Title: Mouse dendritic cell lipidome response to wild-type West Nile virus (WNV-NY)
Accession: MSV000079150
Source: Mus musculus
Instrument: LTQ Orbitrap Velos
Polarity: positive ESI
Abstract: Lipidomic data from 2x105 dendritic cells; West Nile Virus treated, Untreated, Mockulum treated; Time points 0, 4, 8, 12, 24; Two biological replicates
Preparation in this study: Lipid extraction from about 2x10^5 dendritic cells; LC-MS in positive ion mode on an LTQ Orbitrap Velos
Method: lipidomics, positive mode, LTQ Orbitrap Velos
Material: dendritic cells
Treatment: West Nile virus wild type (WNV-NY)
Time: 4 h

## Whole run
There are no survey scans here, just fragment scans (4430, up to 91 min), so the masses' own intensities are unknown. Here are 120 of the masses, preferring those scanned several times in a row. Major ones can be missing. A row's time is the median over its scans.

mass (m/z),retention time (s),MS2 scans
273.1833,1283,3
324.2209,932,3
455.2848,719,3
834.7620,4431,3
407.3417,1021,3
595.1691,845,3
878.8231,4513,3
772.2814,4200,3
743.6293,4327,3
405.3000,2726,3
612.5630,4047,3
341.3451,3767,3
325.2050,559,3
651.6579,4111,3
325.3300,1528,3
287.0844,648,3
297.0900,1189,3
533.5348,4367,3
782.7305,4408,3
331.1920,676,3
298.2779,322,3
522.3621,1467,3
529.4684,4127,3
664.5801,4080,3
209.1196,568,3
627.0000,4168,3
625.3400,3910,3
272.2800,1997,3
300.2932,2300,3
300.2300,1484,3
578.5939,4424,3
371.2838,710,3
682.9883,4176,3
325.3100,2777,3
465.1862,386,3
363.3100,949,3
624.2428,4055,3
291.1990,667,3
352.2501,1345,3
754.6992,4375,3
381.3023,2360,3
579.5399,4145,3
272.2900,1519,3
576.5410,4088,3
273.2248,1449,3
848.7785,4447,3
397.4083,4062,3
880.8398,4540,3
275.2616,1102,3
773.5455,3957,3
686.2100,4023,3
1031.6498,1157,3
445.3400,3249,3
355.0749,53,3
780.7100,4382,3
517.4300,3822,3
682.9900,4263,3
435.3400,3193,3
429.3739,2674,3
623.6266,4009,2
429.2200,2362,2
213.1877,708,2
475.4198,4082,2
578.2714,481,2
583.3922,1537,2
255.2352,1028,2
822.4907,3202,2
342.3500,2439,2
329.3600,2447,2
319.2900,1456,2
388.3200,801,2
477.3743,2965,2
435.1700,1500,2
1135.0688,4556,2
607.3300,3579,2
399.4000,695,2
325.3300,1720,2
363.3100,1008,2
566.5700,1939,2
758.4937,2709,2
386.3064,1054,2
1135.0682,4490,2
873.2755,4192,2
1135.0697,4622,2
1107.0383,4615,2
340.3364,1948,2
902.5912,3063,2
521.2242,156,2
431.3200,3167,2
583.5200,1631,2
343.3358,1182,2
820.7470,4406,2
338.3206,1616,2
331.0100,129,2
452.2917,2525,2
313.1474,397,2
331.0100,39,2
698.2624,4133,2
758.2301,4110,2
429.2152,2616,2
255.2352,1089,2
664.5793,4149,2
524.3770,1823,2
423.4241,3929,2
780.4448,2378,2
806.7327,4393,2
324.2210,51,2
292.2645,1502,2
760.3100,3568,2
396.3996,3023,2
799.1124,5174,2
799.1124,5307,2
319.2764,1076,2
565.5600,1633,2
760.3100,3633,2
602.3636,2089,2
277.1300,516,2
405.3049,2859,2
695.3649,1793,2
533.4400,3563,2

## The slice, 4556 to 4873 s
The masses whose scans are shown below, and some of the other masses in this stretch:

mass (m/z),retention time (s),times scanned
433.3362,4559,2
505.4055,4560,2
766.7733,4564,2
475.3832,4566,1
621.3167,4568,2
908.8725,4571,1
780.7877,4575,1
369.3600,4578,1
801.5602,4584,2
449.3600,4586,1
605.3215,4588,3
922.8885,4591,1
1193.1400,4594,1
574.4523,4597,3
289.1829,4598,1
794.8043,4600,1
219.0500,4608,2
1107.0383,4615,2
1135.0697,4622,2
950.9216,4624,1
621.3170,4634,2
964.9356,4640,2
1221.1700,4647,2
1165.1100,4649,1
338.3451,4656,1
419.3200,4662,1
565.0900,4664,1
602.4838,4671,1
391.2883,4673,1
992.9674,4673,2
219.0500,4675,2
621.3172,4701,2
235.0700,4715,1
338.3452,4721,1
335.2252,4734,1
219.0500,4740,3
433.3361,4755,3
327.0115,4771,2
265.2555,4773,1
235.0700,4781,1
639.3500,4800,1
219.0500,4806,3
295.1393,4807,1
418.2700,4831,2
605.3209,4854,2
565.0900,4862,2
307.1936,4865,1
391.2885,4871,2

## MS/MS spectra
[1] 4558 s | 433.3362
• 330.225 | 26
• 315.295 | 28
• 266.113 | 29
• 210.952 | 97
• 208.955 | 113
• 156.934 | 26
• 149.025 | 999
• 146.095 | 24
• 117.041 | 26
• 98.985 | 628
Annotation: Best ion formula, uncertain: C27H45O4+. (p = 0.58).
Chance of each structure for C27H44O4 [M+H]+: 16% 2-O-decyl 1-O-nonyl benzene-1,2-dicarboxylate, CCCCCCCCCCOC(=O)c1ccccc1C(=O)OCCCCCCCCC; 84% none of these
Peaks: 149.025 = C8H5O3+

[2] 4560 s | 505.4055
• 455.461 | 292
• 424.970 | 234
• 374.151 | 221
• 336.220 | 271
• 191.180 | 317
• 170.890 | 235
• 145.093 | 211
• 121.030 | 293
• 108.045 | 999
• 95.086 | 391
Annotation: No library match. No formula scored well. By mass alone: 108.045 C6H6NO+, 95.086 C7H11+.

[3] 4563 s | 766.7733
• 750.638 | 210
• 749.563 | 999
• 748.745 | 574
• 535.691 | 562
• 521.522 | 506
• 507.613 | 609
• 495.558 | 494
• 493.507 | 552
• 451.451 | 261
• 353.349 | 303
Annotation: Best ion formula, uncertain: C49H100NO4+. A better scan would help confirm this.

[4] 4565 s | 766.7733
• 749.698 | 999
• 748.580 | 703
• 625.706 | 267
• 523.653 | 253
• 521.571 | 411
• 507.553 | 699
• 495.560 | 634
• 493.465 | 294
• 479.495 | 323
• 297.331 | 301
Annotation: Best ion formula, uncertain: C49H100NO4+. A better scan would help confirm this.

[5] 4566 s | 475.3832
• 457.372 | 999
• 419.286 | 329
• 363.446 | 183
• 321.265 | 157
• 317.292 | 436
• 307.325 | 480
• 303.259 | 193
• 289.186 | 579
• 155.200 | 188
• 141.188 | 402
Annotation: Best ion formula, uncertain: C30H51O4+. Some main peaks are unassigned, so the spectrum may be mixed.

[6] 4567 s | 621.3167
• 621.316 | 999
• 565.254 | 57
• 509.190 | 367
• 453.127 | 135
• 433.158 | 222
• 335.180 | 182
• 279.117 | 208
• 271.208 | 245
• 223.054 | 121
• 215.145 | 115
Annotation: C33H51O7P2+; most likely C33H50O7P2 as [M+H]+. No structure assigned. (p = 0.96). Class: Benzene and substituted derivatives.
Peaks: 621.316 = precursor; 565.254 = C29H43O7P2+ (C4H8 lost); 509.190 = C25H35O7P2+ (C8H16 lost); 453.127 = C21H27O7P2+ (C12H24 lost); 433.158 = C19H31O7P2+ (C14H20 lost); 335.180 = C19H28O3P+; 279.117 = C15H20O3P+; 271.208 = C19H27O+; 223.054 = C11H12O3P+; 215.145 = C15H19O+

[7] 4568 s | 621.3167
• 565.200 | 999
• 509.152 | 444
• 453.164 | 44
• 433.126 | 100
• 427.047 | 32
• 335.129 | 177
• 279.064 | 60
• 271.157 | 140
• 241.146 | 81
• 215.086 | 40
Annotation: Ion formula C33H51O7P2+; adduct and structure open. A better scan would help confirm this. Some main peaks are unassigned, so the spectrum may be mixed.

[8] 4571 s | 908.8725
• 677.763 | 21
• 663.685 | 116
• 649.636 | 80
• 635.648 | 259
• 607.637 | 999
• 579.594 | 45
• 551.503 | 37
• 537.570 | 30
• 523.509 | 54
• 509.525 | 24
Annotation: Best ion formula, uncertain: C57H114NO6+.

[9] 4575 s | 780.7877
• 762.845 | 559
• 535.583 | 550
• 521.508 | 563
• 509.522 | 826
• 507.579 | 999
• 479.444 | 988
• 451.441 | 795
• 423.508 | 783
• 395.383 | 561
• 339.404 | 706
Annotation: Best ion formula, uncertain: C50H102NO4+. A better scan would help confirm this.

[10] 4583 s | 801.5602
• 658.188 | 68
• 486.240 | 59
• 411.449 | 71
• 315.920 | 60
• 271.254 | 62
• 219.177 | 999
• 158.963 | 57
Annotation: [M+NH4]+ of C48H69N3O6, probably Irganox 3114, CC(C)(C)c1cc(Cn2c(=O)n(Cc3cc(C(C)(C)C)c(O)c(C(C)(C)C)c3)c(=O)n(Cc3cc(C(C)(C)C)c(O)c(C(C)(C)C)c3)c2=O)cc(C(C)(C)C)c1O. (p = 0.72).
Chance of each structure for C48H69N3O6 [M+NH4]+: 72% Irganox 3114, CC(C)(C)c1cc(Cn2c(=O)n(Cc3cc(C(C)(C)C)c(O)c(C(C)(C)C)c3)c(=O)n(Cc3cc(C(C)(C)C)c(O)c(C(C)(C)C)c3)c2=O)cc(C(C)(C)C)c1O; 28% none of these
Peaks: 219.177 = C15H23O+

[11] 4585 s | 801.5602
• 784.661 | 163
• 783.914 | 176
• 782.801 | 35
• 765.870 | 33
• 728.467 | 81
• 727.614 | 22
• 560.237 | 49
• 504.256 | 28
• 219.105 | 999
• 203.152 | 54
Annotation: Tentatively Irganox 3114, CC(C)(C)c1cc(Cn2c(=O)n(Cc3cc(C(C)(C)C)c(O)c(C(C)(C)C)c3)c(=O)n(Cc3cc(C(C)(C)C)c(O)c(C(C)(C)C)c3)c2=O)cc(C(C)(C)C)c1O (C48H69N3O6, [M+NH4]+). A better scan would help confirm this. (p = 0.67).
Chance of each structure for C48H69N3O6 [M+NH4]+: 67% Irganox 3114, CC(C)(C)c1cc(Cn2c(=O)n(Cc3cc(C(C)(C)C)c(O)c(C(C)(C)C)c3)c(=O)n(Cc3cc(C(C)(C)C)c(O)c(C(C)(C)C)c3)c2=O)cc(C(C)(C)C)c1O; 33% none of these
Peaks: 728.467 = C44H62N3O6+ (C4H11N lost); 219.105 = C13H15O3+; 203.152 = C8H19N4O2+

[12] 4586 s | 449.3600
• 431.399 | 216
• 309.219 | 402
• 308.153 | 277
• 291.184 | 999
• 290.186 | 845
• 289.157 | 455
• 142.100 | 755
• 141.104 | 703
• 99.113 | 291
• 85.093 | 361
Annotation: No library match. No formula scored well. By mass alone: 141.104 C7H13N2O+.

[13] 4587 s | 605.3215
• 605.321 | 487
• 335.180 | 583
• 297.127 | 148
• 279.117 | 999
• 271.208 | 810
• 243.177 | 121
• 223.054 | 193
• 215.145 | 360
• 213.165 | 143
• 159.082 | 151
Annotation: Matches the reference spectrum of Bis (2,4-di-tert-butylphenyl) pentaerythritol diphosphite. Formula C33H50O6P2, ion [M+H]+, structure CC(C)(C)c1ccc(OP2OCC3(CO2)COP(Oc2ccc(C(C)(C)C)cc2C(C)(C)C)OC3)c(C(C)(C)C)c1.
Peaks: 605.321 = precursor; 335.180 = C19H28O3P+; 279.117 = C15H20O3P+; 271.208 = C19H27O+; 243.177 = C17H23O+; 223.054 = C11H12O3P+; 215.145 = C15H19O+; 213.165 = C16H21+; 159.082 = C11H11O+

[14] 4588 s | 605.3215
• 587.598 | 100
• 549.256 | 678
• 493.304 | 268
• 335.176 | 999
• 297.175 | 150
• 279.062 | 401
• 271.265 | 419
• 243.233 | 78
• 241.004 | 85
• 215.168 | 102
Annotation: Ion formula C33H51O6P2+; adduct and structure open. A better scan would help confirm this.

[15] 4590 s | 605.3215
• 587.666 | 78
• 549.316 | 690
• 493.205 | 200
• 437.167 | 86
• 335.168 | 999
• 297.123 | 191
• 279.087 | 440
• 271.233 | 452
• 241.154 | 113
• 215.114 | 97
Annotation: Ion formula C33H51O6P2+; adduct and structure open. A better scan would help confirm this.

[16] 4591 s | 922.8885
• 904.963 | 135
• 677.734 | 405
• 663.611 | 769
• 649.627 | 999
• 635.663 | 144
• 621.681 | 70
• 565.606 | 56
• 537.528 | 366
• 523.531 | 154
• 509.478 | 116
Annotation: Best ion formula, uncertain: C58H116NO6+.

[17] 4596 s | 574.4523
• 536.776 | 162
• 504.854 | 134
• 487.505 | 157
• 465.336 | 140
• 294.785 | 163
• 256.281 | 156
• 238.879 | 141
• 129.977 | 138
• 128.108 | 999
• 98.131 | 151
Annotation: Best ion formula, uncertain: C35H60NO5+.

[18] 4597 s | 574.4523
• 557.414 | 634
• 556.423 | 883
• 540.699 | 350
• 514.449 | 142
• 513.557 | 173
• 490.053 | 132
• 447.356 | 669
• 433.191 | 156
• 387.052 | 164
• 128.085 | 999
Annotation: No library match. Tentative formulas, best first: C32H64NO5S+ 0.11.

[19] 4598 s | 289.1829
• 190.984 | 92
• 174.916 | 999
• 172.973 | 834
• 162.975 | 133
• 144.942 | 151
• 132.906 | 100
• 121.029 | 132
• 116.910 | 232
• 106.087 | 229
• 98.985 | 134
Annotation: Best ion formula, uncertain: C18H25O3+. This spectrum alone may not be enough to confirm it.

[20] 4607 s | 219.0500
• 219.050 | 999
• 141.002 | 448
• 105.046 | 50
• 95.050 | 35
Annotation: [M+H]+ of C12H10O2S; probably Diphenylsulfone, O=S(=O)(c1ccccc1)c1ccccc1 or a near isomer. (p = 0.87). Class: Benzene and substituted derivatives.
Chance of each structure for C12H10O2S [M+H]+: 46% Diphenylsulfone, O=S(=O)(c1ccccc1)c1ccccc1; 54% none of these
Peaks: 219.050 = precursor; 141.002 = C6H5O2S+ (C6H6 lost); 95.050 = C6H7O+ (C6H4OS lost)

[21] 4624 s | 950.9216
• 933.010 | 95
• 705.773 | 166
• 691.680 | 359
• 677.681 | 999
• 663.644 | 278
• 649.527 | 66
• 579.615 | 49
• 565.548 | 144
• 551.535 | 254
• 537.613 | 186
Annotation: Best ion formula, uncertain: C60H120NO6+.

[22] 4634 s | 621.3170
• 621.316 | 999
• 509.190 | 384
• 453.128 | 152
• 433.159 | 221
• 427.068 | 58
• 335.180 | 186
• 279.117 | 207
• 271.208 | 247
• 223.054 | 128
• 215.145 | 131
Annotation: C33H51O7P2+; most likely C33H50O7P2 as [M+H]+. No structure assigned. (p = 0.96).
Peaks: 621.316 = precursor; 509.190 = C25H35O7P2+ (C8H16 lost); 453.128 = C21H27O7P2+ (C12H24 lost); 433.159 = C19H31O7P2+ (C14H20 lost); 335.180 = C19H28O3P+; 279.117 = C15H20O3P+; 271.208 = C19H27O+; 223.054 = C11H12O3P+; 215.145 = C15H19O+

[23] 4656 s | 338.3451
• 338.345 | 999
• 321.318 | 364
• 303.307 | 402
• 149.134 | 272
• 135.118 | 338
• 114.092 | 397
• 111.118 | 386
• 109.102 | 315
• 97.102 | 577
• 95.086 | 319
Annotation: Lipid FA 22:1 amide (C22H43NO, [M+H]+); chains and positions are not fixed. (p = 0.98).
Peaks: 338.345 = precursor; 321.318 = C22H41O+ (NH3 lost); 303.307 = C22H39+ (H2O + NH3 lost); 149.134 = C11H17+; 135.118 = C10H15+; 114.092 = C6H12NO+; 111.118 = C8H15+; 109.102 = C8H13+; 97.102 = C7H13+; 95.086 = C7H11+

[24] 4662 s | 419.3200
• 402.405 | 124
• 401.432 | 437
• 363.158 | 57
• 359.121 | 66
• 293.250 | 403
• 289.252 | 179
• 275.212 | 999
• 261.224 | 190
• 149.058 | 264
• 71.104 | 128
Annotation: Best ion formula, uncertain: C26H43O4+. Some main peaks are unassigned, so the spectrum may be mixed.

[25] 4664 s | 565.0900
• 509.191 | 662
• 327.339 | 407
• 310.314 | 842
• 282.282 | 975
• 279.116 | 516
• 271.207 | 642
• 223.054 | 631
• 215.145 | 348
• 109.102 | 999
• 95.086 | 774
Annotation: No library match. No formula scored well. By mass alone: 109.102 C8H13+, 95.086 C7H11+.

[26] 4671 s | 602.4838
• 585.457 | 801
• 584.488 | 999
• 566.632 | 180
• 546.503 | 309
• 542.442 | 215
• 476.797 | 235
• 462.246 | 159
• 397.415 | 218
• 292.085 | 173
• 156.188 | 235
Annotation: Best ion formula, uncertain: C37H64NO5+.

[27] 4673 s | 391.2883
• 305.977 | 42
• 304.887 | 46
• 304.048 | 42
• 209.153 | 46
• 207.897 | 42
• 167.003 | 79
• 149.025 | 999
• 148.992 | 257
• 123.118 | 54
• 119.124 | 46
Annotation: Best ion formula, uncertain: C24H39O4+. (p = 0.89). Class: Benzene and substituted derivatives.
Chance of each structure for C24H38O4 [M+H]+: 7% Dioctyl Phthalate, CCCCCCCCOC(=O)c1ccccc1C(=O)OCCCCCCCC; 7% Diisooctyl phthalate, CC(C)CCCCCOC(=O)c1ccccc1C(=O)OCCCCCC(C)C; 5% Di-n-2-propylpentylphthalate, CCCC(CCC)COC(=O)c1ccccc1C(=O)OCC(CCC)CCC; 81% none of these
Peaks: 149.025 = C8H5O3+; 123.118 = C9H15+

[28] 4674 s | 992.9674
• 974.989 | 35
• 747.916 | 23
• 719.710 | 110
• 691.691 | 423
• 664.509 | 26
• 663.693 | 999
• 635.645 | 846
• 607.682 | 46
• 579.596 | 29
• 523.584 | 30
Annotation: Best ion formula, uncertain: C63H126NO6+. (p = 0.87).
Peaks: 607.682 = C42H87O+

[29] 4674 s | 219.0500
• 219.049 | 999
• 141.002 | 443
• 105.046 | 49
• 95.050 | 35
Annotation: [M+H]+ of C12H10O2S; probably Diphenylsulfone, O=S(=O)(c1ccccc1)c1ccccc1 or a near isomer. (p = 0.87). Class: Benzene and substituted derivatives.
Chance of each structure for C12H10O2S [M+H]+: 46% Diphenylsulfone, O=S(=O)(c1ccccc1)c1ccccc1; 54% none of these
Peaks: 219.049 = precursor; 141.002 = C6H5O2S+ (C6H6 lost); 95.050 = C6H7O+ (C6H4OS lost)

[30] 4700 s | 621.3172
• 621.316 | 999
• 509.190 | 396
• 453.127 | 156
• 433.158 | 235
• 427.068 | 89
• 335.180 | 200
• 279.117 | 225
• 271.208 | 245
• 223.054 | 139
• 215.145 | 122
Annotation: C33H51O7P2+; most likely C33H50O7P2 as [M+H]+. No structure assigned. (p = 0.96). Class: Benzene and substituted derivatives.
Peaks: 621.316 = precursor; 509.190 = C25H35O7P2+ (C8H16 lost); 453.127 = C21H27O7P2+ (C12H24 lost); 433.158 = C19H31O7P2+ (C14H20 lost); 335.180 = C19H28O3P+; 279.117 = C15H20O3P+; 271.208 = C19H27O+; 223.054 = C11H12O3P+; 215.145 = C15H19O+

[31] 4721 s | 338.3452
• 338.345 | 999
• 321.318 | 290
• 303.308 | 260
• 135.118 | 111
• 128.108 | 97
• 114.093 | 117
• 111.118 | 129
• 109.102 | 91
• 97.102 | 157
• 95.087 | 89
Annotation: C22H44NO+; most likely C22H43NO as [M+H]+. No structure assigned. (p = 0.98). Class: Fatty Acyls.
Peaks: 338.345 = precursor; 321.318 = C22H41O+ (NH3 lost); 303.308 = C22H39+ (H2O + NH3 lost); 135.118 = C10H15+; 128.108 = C7H14NO+; 114.093 = C6H12NO+; 111.118 = C8H15+; 109.102 = C8H13+; 97.102 = C7H13+; 95.087 = C7H11+

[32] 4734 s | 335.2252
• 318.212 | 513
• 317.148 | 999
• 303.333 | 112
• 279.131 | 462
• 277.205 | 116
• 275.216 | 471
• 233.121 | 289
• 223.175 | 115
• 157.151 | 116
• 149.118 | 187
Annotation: Best ion formula, uncertain: C20H31O4+. Some main peaks are unassigned, so the spectrum may be mixed.

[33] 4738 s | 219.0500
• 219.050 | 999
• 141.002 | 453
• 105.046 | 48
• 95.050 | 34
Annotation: [M+H]+ of C12H10O2S; probably Diphenylsulfone, O=S(=O)(c1ccccc1)c1ccccc1 or a near isomer. (p = 0.87). Class: Benzene and substituted derivatives.
Chance of each structure for C12H10O2S [M+H]+: 46% Diphenylsulfone, O=S(=O)(c1ccccc1)c1ccccc1; 54% none of these
Peaks: 219.050 = precursor; 141.002 = C6H5O2S+ (C6H6 lost); 95.050 = C6H7O+ (C6H4OS lost)

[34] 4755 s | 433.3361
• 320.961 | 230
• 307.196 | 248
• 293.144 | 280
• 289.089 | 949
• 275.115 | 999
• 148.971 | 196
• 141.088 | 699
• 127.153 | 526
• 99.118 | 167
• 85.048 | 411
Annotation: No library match. No formula scored well. By mass alone: 99.118 C7H15+.

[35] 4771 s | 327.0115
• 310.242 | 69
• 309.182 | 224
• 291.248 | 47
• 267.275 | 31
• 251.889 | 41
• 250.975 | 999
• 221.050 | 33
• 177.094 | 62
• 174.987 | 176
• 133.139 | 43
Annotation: Best ion formula, uncertain: C9H19Cl3O4P+. A better scan would help confirm this.

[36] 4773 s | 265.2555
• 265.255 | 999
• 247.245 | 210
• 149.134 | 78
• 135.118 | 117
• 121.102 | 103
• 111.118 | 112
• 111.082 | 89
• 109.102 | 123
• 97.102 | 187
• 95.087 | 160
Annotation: Ion formula C18H33O+; adduct and structure open. (p = 1.00). Class: Fatty Acyls.
Peaks: 265.255 = precursor; 247.245 = C18H31+ (H2O lost); 149.134 = C11H17+ (C7H16O lost); 135.118 = C10H15+ (C8H18O lost); 121.102 = C9H13+ (C9H20O lost); 111.118 = C8H15+ (C10H18O lost); 111.082 = C7H11O+ (C11H22 lost); 109.102 = C8H13+ (C10H20O lost); 97.102 = C7H13+ (C11H20O lost); 95.087 = C7H11+ (C11H22O lost)

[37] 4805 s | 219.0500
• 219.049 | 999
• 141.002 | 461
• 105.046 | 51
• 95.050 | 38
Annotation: [M+H]+ of C12H10O2S; probably Diphenylsulfone, O=S(=O)(c1ccccc1)c1ccccc1 or a near isomer. (p = 0.87). Class: Benzene and substituted derivatives.
Chance of each structure for C12H10O2S [M+H]+: 46% Diphenylsulfone, O=S(=O)(c1ccccc1)c1ccccc1; 54% none of these
Peaks: 219.049 = precursor; 141.002 = C6H5O2S+ (C6H6 lost); 95.050 = C6H7O+ (C6H4OS lost)

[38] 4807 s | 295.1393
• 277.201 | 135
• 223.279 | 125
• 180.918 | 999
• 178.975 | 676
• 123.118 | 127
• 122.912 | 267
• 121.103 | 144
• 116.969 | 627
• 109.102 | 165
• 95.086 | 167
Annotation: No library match. No formula scored well. By mass alone: 123.118 C9H15+, 121.103 C9H13+, 95.086 C7H11+.

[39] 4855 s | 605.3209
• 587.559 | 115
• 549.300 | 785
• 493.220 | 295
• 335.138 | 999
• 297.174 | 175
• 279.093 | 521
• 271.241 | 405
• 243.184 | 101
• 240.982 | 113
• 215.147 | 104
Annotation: Ion formula C33H51O6P2+; adduct and structure open. A better scan would help confirm this.

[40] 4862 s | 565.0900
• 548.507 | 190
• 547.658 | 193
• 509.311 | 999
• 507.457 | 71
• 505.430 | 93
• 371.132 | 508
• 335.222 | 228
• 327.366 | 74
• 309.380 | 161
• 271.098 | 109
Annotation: Best ion formula, uncertain: C16H27N2O16P2+. Some main peaks are unassigned, so the spectrum may be mixed.

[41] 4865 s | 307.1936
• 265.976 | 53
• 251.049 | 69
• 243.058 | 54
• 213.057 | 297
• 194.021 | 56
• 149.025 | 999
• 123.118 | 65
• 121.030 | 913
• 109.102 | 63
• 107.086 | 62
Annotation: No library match. Tentative formulas, best first: C18H27O4+ 0.34. By mass alone: 123.118 C9H15+, 109.102 C8H13+.

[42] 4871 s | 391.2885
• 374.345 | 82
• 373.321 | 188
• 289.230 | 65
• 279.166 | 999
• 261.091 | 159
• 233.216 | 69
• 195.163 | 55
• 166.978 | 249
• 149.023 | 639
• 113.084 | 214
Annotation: Best ion formula, uncertain: C24H39O4+. Some main peaks are unassigned, so the spectrum may be mixed.

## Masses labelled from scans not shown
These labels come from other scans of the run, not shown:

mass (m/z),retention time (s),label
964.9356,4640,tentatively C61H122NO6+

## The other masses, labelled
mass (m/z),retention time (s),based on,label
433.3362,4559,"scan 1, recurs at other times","tentatively C27H45O4+ (perhaps background, or a peak's tail)"
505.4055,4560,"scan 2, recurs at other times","unlabelled (perhaps background, or a peak's tail)"
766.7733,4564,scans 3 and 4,tentatively C49H100NO4+
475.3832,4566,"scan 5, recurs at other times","tentatively C30H51O4+ (the spectrum may be mixed) (perhaps background, or a peak's tail)"
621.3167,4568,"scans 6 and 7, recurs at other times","probably C33H50O7P2 [M+H]+ (perhaps background, or a peak's tail)"
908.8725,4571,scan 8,tentatively C57H114NO6+
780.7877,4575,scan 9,tentatively C50H102NO4+
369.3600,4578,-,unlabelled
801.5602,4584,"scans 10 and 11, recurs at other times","likely Irganox 3114, C48H69N3O6 [M+NH4]+, usually a lab contaminant (perhaps background, or a peak's tail)"
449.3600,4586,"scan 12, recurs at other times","unlabelled (perhaps background, or a peak's tail)"
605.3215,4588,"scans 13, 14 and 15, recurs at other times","putatively Bis (2,4-di-tert-butylphenyl) pentaerythritol diphosphite, C33H50O6P2 [M+H]+, usually a lab contaminant (perhaps background, or a peak's tail)"
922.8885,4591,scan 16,tentatively C58H116NO6+
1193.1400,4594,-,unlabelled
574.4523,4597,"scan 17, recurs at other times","tentatively C35H60NO5+ (perhaps background, or a peak's tail)"
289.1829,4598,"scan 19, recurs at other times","tentatively C18H25O3+ (perhaps background, or a peak's tail)"
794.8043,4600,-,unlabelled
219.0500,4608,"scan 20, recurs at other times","likely Diphenylsulfone or an isomer, C12H10O2S [M+H]+, usually a lab contaminant (perhaps background, or a peak's tail)"
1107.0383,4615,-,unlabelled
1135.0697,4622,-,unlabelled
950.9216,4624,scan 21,tentatively C60H120NO6+
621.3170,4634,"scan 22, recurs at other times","probably C33H50O7P2 [M+H]+ (perhaps background, or a peak's tail)"
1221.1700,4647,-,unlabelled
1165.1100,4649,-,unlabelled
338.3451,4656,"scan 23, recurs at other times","FA 22:1 amide, C22H43NO [M+H]+, usually a lab contaminant (perhaps background, or a peak's tail)"
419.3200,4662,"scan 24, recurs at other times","tentatively C26H43O4+ (the spectrum may be mixed) (perhaps background, or a peak's tail)"
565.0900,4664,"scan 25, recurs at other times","unlabelled (perhaps background, or a peak's tail)"
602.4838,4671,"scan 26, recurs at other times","tentatively C37H64NO5+ (perhaps background, or a peak's tail)"
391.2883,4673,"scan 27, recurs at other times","tentatively C24H39O4+ (perhaps background, or a peak's tail)"
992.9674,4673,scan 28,tentatively C63H126NO6+
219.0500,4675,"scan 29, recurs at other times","likely Diphenylsulfone or an isomer, C12H10O2S [M+H]+, usually a lab contaminant (perhaps background, or a peak's tail)"
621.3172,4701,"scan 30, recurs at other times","probably C33H50O7P2 [M+H]+ (perhaps background, or a peak's tail)"
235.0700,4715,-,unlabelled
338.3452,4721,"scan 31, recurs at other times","probably C22H43NO [M+H]+ (perhaps background, or a peak's tail)"
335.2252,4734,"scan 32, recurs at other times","tentatively C20H31O4+ (the spectrum may be mixed) (perhaps background, or a peak's tail)"
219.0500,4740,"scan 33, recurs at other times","likely Diphenylsulfone or an isomer, C12H10O2S [M+H]+, usually a lab contaminant (perhaps background, or a peak's tail)"
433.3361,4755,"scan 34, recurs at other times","unlabelled (perhaps background, or a peak's tail)"
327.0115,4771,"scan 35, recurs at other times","tentatively C9H19Cl3O4P+ (perhaps background, or a peak's tail)"
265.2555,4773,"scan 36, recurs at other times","C18H33O+ (perhaps background, or a peak's tail)"
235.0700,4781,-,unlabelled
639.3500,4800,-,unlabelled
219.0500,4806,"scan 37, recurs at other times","likely Diphenylsulfone or an isomer, C12H10O2S [M+H]+, usually a lab contaminant (perhaps background, or a peak's tail)"
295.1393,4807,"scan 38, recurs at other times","unlabelled (perhaps background, or a peak's tail)"
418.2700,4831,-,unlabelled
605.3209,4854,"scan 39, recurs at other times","probably C33H51O6P2+ (perhaps background, or a peak's tail)"
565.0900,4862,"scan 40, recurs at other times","tentatively C16H27N2O16P2+ (the spectrum may be mixed) (perhaps background, or a peak's tail)"
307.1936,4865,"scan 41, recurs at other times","unlabelled (perhaps background, or a peak's tail)"
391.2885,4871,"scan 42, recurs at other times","tentatively C24H39O4+ (the spectrum may be mixed) (perhaps background, or a peak's tail)"